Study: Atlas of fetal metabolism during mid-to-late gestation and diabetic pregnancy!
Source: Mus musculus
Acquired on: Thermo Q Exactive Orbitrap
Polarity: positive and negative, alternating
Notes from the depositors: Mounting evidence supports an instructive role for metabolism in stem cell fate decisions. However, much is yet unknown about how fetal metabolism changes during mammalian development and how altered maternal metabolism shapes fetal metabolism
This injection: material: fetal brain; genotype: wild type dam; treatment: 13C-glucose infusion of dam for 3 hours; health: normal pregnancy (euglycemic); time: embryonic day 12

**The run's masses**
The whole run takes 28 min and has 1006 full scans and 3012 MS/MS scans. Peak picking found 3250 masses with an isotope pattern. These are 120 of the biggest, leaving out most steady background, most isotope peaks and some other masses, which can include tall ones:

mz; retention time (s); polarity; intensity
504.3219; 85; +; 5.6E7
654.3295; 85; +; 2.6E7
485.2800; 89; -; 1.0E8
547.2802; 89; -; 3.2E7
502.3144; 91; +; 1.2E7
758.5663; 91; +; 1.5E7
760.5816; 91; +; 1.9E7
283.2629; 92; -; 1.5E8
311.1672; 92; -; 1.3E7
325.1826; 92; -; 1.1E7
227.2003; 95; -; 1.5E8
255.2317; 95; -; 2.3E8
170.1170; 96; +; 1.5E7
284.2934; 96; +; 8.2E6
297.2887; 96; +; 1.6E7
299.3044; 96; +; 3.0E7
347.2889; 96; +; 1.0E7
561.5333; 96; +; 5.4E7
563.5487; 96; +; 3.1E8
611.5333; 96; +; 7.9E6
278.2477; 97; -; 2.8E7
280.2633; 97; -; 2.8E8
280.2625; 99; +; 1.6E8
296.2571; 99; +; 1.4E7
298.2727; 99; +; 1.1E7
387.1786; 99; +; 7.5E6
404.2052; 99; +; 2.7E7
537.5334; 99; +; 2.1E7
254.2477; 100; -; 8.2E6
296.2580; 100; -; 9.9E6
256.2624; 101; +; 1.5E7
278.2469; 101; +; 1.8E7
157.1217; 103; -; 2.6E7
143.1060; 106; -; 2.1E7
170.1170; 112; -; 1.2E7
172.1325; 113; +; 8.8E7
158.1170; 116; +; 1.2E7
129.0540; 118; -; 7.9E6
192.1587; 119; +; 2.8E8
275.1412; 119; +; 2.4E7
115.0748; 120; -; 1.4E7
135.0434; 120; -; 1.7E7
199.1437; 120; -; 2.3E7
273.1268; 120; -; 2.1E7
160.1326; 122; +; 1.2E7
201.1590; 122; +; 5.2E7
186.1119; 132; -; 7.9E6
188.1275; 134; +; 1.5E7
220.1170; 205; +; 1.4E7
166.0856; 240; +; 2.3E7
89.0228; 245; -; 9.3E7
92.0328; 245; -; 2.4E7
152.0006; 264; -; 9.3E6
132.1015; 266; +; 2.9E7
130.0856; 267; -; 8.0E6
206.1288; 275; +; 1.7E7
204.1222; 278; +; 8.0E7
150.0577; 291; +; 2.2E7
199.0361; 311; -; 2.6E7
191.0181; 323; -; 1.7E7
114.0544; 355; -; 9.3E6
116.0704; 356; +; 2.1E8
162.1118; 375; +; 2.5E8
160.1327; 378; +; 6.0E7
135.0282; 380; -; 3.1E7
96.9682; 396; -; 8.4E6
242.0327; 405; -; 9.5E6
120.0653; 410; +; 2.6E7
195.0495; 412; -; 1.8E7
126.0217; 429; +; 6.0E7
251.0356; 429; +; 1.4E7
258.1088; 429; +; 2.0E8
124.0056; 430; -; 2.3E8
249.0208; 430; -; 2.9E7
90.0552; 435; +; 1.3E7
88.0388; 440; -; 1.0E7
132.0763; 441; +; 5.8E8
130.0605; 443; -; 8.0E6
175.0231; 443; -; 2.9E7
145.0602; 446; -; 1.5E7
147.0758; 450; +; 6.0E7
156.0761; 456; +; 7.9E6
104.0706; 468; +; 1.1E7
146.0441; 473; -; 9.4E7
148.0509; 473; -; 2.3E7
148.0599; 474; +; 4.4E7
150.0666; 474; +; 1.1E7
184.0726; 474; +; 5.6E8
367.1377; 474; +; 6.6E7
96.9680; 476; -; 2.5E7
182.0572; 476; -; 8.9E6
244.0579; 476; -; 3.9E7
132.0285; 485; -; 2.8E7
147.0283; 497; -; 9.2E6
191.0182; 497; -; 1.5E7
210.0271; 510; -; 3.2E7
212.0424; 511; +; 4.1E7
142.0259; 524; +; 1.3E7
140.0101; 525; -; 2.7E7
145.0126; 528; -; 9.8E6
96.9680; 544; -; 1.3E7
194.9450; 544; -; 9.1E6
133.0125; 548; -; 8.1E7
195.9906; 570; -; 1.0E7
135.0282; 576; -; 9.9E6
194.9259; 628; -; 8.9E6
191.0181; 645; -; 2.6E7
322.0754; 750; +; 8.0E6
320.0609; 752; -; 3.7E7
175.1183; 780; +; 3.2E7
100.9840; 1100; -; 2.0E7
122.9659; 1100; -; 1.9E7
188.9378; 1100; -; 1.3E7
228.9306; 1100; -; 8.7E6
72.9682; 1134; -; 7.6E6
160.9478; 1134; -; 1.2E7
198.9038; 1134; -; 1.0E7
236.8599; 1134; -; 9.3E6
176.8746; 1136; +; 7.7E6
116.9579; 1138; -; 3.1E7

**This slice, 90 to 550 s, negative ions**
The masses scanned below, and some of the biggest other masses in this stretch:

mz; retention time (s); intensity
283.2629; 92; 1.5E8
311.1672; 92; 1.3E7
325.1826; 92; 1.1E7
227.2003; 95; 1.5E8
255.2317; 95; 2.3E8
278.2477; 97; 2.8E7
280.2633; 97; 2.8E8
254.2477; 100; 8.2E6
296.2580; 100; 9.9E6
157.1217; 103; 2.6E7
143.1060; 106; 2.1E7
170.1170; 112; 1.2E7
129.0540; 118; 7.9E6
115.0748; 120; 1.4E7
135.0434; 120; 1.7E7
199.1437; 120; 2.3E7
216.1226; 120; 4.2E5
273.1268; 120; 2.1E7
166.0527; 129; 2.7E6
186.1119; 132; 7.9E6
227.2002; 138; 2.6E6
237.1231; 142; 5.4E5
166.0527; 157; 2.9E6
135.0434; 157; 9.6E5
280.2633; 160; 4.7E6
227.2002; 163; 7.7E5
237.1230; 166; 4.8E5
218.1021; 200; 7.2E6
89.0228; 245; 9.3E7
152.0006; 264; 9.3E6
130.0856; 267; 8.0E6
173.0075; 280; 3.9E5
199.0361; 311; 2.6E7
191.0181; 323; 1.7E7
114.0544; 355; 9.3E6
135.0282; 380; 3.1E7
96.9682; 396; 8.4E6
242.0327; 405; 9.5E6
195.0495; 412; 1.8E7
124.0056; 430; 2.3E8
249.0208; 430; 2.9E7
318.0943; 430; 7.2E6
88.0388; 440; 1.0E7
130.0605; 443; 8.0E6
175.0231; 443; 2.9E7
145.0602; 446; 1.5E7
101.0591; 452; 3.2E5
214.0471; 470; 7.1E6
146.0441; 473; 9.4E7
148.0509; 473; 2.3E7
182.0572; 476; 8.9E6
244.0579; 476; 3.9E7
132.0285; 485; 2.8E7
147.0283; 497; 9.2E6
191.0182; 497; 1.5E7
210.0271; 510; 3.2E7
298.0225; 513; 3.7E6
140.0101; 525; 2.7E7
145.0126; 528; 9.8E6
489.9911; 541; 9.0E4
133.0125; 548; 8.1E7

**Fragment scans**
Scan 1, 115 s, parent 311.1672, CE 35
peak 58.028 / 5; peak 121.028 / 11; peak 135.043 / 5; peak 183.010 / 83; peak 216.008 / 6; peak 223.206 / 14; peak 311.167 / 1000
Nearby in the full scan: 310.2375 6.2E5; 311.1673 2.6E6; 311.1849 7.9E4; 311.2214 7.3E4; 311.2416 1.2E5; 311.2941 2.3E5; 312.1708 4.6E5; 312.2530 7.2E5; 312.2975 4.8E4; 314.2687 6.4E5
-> Composition C17H27O3S-; not identified further. A better scan would help confirm this.

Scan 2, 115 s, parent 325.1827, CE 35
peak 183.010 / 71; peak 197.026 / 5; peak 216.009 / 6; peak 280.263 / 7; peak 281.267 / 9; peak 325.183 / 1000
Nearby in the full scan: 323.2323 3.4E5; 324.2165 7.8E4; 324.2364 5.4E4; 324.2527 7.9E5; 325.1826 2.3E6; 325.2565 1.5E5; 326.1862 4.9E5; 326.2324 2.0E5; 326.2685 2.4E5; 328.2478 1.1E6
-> Composition C18H29O3S-; not identified further.

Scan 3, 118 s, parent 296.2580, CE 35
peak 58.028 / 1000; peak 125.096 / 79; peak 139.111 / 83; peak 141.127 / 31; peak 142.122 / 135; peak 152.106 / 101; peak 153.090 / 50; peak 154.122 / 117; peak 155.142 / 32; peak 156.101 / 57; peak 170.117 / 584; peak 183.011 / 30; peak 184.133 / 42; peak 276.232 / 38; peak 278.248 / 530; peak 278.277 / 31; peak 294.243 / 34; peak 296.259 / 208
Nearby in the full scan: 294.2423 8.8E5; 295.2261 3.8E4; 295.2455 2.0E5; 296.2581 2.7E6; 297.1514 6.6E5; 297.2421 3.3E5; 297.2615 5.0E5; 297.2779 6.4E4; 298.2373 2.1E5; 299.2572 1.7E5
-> Composition C18H34NO2-; not identified further. Some main peaks are unassigned, so the spectrum may be mixed.

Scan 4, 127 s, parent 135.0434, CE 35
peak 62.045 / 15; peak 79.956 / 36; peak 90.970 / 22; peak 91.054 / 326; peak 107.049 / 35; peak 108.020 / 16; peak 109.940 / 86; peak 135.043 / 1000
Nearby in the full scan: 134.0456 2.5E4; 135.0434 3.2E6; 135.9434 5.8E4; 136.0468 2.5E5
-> Mass differences fit CO to 107.049, CO2 to 91.054. By mass alone: 108.020 C4H2N3O-.

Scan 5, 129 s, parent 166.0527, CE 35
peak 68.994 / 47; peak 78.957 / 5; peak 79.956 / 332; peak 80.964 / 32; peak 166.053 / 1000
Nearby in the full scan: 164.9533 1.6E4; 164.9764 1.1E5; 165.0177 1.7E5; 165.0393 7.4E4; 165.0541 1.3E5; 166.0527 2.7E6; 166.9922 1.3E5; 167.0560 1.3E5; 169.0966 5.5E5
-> Reads as inorganic or metal-containing ion. A better scan would help confirm this. Estimated probability 0.78.

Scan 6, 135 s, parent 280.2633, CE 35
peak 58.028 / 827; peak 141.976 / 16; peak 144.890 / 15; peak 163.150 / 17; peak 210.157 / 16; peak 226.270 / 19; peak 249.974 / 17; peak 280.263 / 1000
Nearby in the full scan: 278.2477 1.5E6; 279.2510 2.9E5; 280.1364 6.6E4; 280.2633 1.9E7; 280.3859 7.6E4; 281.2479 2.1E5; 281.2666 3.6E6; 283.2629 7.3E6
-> Best ion formula, uncertain: C18H34NO-.

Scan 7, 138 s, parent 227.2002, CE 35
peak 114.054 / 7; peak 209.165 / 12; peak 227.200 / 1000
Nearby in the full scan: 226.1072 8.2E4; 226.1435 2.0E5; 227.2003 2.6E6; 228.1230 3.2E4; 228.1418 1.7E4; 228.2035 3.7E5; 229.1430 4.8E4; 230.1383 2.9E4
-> Best ion formula, uncertain: C14H27O2-. A better scan would help confirm this.

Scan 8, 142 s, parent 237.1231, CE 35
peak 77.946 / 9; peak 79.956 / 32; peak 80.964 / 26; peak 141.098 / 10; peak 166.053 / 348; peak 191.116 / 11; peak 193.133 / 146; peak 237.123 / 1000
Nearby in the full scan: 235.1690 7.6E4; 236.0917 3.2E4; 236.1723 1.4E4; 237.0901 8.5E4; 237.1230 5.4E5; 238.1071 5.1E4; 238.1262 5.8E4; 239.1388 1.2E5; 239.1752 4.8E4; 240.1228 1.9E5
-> Best ion formula, uncertain: C12H17N2O3-. A better scan would help confirm this.

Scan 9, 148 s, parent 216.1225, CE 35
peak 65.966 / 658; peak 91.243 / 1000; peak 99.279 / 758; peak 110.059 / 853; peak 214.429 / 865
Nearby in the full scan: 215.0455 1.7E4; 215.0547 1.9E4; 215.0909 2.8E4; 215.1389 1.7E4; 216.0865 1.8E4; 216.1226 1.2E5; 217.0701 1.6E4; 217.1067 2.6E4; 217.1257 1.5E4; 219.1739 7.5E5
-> Composition C10H18NO4-; not identified further. A better scan would help confirm this. Some main peaks are unassigned, so the spectrum may be mixed.

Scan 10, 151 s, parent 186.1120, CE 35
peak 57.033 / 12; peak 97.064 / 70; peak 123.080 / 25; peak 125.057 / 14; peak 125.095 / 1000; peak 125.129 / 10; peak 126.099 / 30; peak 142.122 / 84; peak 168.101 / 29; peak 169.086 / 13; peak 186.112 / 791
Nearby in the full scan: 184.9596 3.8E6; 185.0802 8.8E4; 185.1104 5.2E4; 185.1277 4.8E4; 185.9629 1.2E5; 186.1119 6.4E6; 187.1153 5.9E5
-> Composition C9H16NO3-; not identified further. A better scan would help confirm this. Some main peaks are unassigned, so the spectrum may be mixed.

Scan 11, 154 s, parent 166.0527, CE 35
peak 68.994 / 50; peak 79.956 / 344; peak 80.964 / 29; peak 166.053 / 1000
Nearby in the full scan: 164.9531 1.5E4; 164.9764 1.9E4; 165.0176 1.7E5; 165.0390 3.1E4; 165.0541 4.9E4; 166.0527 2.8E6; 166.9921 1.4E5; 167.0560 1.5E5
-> Reads as inorganic or metal-containing ion. A better scan would help confirm this. Estimated probability 0.78.

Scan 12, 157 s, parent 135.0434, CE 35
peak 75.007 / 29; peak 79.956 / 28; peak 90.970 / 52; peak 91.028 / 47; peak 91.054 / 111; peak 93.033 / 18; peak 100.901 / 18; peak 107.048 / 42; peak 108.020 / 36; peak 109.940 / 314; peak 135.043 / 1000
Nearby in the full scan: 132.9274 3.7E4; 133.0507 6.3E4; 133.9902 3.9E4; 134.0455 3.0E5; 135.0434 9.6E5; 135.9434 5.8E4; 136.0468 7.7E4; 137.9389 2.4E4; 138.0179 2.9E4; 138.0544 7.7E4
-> Mass differences fit CO to 107.048, CO2 to 91.054. By mass alone: 108.020 C4H2N3O-.

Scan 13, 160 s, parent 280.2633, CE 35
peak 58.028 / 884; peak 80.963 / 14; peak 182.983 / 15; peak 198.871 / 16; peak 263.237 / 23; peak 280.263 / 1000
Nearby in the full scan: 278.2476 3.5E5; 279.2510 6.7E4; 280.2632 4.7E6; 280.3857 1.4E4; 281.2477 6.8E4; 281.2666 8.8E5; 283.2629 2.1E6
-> Composition C18H34NO-; not identified further.

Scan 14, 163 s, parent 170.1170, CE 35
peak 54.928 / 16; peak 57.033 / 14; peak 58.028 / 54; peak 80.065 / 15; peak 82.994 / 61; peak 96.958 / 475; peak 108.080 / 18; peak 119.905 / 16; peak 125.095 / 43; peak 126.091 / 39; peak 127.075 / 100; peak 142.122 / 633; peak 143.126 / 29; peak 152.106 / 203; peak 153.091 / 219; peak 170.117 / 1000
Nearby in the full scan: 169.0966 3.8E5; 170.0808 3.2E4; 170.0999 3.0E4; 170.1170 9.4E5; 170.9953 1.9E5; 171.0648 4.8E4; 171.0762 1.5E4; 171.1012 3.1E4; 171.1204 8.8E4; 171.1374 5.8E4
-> Mass differences fit NH3 to 153.091, H2O to 152.106, CO to 142.122.

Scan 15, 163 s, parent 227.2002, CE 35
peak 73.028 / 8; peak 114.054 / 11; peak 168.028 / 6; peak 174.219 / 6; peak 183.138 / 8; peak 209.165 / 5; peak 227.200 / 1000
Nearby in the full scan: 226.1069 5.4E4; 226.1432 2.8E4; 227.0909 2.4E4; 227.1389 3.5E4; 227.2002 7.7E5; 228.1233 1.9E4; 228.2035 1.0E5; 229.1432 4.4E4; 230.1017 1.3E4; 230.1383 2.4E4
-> Best ion formula, uncertain: C14H27O2-. A better scan would help confirm this.

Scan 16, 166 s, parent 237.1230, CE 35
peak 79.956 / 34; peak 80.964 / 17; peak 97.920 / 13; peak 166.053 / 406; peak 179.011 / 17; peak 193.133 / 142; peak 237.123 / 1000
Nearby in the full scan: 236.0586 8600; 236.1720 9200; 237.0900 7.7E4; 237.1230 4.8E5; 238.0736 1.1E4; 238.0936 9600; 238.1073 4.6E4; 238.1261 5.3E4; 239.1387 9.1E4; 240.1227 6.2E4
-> Best ion formula, uncertain: C12H17N2O3-. A better scan would help confirm this.

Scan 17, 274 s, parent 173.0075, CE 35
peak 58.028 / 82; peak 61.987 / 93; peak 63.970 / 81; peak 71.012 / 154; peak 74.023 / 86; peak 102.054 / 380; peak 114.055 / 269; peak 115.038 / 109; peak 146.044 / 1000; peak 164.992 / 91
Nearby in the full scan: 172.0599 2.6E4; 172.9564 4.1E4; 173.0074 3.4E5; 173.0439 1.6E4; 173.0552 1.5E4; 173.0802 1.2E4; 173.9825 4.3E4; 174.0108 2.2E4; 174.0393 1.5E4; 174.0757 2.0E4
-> Best ion formula, uncertain: C6H5O6-. Another ion of the same compound would help confirm this. Some main peaks are unassigned, so the spectrum may be mixed.

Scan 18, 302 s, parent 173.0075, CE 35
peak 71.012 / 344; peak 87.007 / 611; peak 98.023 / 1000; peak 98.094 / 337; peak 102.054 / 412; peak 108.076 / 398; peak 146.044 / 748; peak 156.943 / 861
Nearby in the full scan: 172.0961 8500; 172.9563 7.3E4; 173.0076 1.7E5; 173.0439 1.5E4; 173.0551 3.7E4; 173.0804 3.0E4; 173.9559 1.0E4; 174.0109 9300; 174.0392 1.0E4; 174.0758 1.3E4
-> Best ion formula, uncertain: C6H5O6-. Another ion of the same compound would help confirm this. Some main peaks are unassigned, so the spectrum may be mixed. The spectrum may be mixed.

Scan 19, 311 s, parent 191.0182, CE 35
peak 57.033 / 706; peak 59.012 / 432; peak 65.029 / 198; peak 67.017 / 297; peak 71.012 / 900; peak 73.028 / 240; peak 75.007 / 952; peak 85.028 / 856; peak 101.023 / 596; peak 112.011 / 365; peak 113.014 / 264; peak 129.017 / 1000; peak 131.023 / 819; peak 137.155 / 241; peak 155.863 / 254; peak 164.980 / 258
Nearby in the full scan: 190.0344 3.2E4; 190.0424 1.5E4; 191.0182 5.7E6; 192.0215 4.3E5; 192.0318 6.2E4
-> Best ion formula, uncertain: C6H7O7-. A better scan would help confirm this. Some main peaks are unassigned, so the spectrum may be mixed.

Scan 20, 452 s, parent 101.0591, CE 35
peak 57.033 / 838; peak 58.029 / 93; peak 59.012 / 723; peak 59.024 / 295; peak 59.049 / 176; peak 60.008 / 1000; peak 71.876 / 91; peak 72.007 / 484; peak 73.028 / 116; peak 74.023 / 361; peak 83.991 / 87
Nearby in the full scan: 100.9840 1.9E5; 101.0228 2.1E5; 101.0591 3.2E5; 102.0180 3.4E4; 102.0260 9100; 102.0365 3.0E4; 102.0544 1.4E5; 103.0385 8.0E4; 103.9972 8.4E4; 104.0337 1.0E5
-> Mass differences fit C3H6 to 59.012. By mass alone: 58.029 C2H4NO-. The spectrum may be mixed.

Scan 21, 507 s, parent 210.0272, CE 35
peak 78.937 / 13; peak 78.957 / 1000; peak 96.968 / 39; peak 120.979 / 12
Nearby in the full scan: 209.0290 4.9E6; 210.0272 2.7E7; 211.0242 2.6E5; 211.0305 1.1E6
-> Best ion formula, uncertain: C4H9N3O5P-. This spectrum alone may not be enough to confirm it. Some main peaks are unassigned, so the spectrum may be mixed.

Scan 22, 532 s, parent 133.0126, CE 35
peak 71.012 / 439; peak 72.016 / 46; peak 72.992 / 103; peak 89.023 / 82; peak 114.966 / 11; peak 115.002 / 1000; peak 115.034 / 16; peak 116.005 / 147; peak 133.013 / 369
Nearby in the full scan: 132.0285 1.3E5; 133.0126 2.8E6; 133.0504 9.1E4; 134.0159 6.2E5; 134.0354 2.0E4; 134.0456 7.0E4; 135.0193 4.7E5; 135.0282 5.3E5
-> Mass differences fit H2O to 115.002, C2H4O2 to 72.992.

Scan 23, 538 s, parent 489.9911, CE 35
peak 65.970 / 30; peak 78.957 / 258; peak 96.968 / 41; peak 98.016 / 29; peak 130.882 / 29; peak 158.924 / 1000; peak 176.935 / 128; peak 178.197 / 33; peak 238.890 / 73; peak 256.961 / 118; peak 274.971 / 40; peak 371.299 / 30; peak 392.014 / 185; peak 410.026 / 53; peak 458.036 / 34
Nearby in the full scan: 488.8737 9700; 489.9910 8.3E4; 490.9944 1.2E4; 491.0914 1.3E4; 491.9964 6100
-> [M-H]- of C10H16N5O12P3; best candidate, uncertain: Deoxyadenosine triphosphate, Nc1ncnc2c1ncn2C1CC(O)C(COP(=O)(O)OP(=O)(O)OP(=O)(O)O)O1. Some main peaks are unassigned, so the spectrum may be mixed.

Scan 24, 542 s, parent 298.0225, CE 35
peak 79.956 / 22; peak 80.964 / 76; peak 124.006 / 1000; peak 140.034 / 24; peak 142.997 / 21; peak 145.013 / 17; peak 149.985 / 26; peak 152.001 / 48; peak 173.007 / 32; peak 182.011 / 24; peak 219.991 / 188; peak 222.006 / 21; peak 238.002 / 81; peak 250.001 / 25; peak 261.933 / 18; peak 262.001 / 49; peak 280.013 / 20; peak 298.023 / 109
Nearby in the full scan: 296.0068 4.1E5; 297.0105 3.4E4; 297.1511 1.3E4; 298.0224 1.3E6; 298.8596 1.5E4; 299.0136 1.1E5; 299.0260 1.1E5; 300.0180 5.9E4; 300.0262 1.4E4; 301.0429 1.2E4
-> Best ion formula, uncertain: C8H12NO9S-. Some main peaks are unassigned, so the spectrum may be mixed.

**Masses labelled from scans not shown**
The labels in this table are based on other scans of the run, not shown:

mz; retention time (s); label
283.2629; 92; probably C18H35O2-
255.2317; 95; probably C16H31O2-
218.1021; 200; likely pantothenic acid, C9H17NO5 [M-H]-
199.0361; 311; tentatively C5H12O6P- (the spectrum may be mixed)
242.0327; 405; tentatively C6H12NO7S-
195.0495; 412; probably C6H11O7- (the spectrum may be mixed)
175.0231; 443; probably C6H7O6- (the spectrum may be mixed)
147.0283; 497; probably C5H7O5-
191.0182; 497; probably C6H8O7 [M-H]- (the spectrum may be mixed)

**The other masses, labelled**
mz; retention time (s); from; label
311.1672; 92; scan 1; probably C17H27O3S-
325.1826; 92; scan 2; probably C18H29O3S-
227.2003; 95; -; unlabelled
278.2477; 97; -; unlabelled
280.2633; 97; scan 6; tentatively C18H34NO-
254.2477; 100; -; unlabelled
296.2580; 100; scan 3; probably C18H34NO2- (the spectrum may be mixed)
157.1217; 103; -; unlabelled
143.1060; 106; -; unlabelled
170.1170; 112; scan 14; unlabelled
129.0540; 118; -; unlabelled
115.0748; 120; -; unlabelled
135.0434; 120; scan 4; unlabelled
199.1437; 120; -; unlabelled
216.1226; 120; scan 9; probably C10H18NO4- (the spectrum may be mixed)
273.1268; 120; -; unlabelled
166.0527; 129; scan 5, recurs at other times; probably an inorganic or metal-containing ion (perhaps background, or a peak's tail)
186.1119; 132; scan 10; probably C9H16NO3- (the spectrum may be mixed)
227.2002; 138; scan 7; tentatively C14H27O2-
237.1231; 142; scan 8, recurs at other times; tentatively C12H17N2O3- (perhaps background, or a peak's tail)
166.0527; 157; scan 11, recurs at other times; probably an inorganic or metal-containing ion (perhaps background, or a peak's tail)
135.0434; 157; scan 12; unlabelled
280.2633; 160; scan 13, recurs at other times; probably C18H34NO- (perhaps background, or a peak's tail)
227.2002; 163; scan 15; tentatively C14H27O2-
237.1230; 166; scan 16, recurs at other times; tentatively C12H17N2O3- (perhaps background, or a peak's tail)
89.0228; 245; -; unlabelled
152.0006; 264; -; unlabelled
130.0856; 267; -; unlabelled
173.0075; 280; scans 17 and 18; tentatively C6H5O6- (the spectrum may be mixed)
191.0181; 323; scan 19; tentatively C6H7O7- (the spectrum may be mixed)
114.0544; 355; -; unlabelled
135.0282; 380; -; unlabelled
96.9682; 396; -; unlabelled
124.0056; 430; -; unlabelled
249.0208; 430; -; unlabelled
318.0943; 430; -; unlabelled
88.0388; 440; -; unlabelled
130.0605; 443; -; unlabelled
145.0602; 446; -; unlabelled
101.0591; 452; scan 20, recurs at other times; unlabelled (perhaps background, or a peak's tail)
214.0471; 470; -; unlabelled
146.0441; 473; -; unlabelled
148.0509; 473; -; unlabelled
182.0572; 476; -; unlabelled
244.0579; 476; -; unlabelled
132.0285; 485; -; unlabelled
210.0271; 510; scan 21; tentatively C4H9N3O5P- (the spectrum may be mixed)
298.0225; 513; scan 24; tentatively C8H12NO9S- (the spectrum may be mixed)
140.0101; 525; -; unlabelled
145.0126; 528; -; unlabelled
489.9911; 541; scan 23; tentatively Deoxyadenosine triphosphate, C10H16N5O12P3 [M-H]- (the spectrum may be mixed)
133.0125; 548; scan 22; unlabelled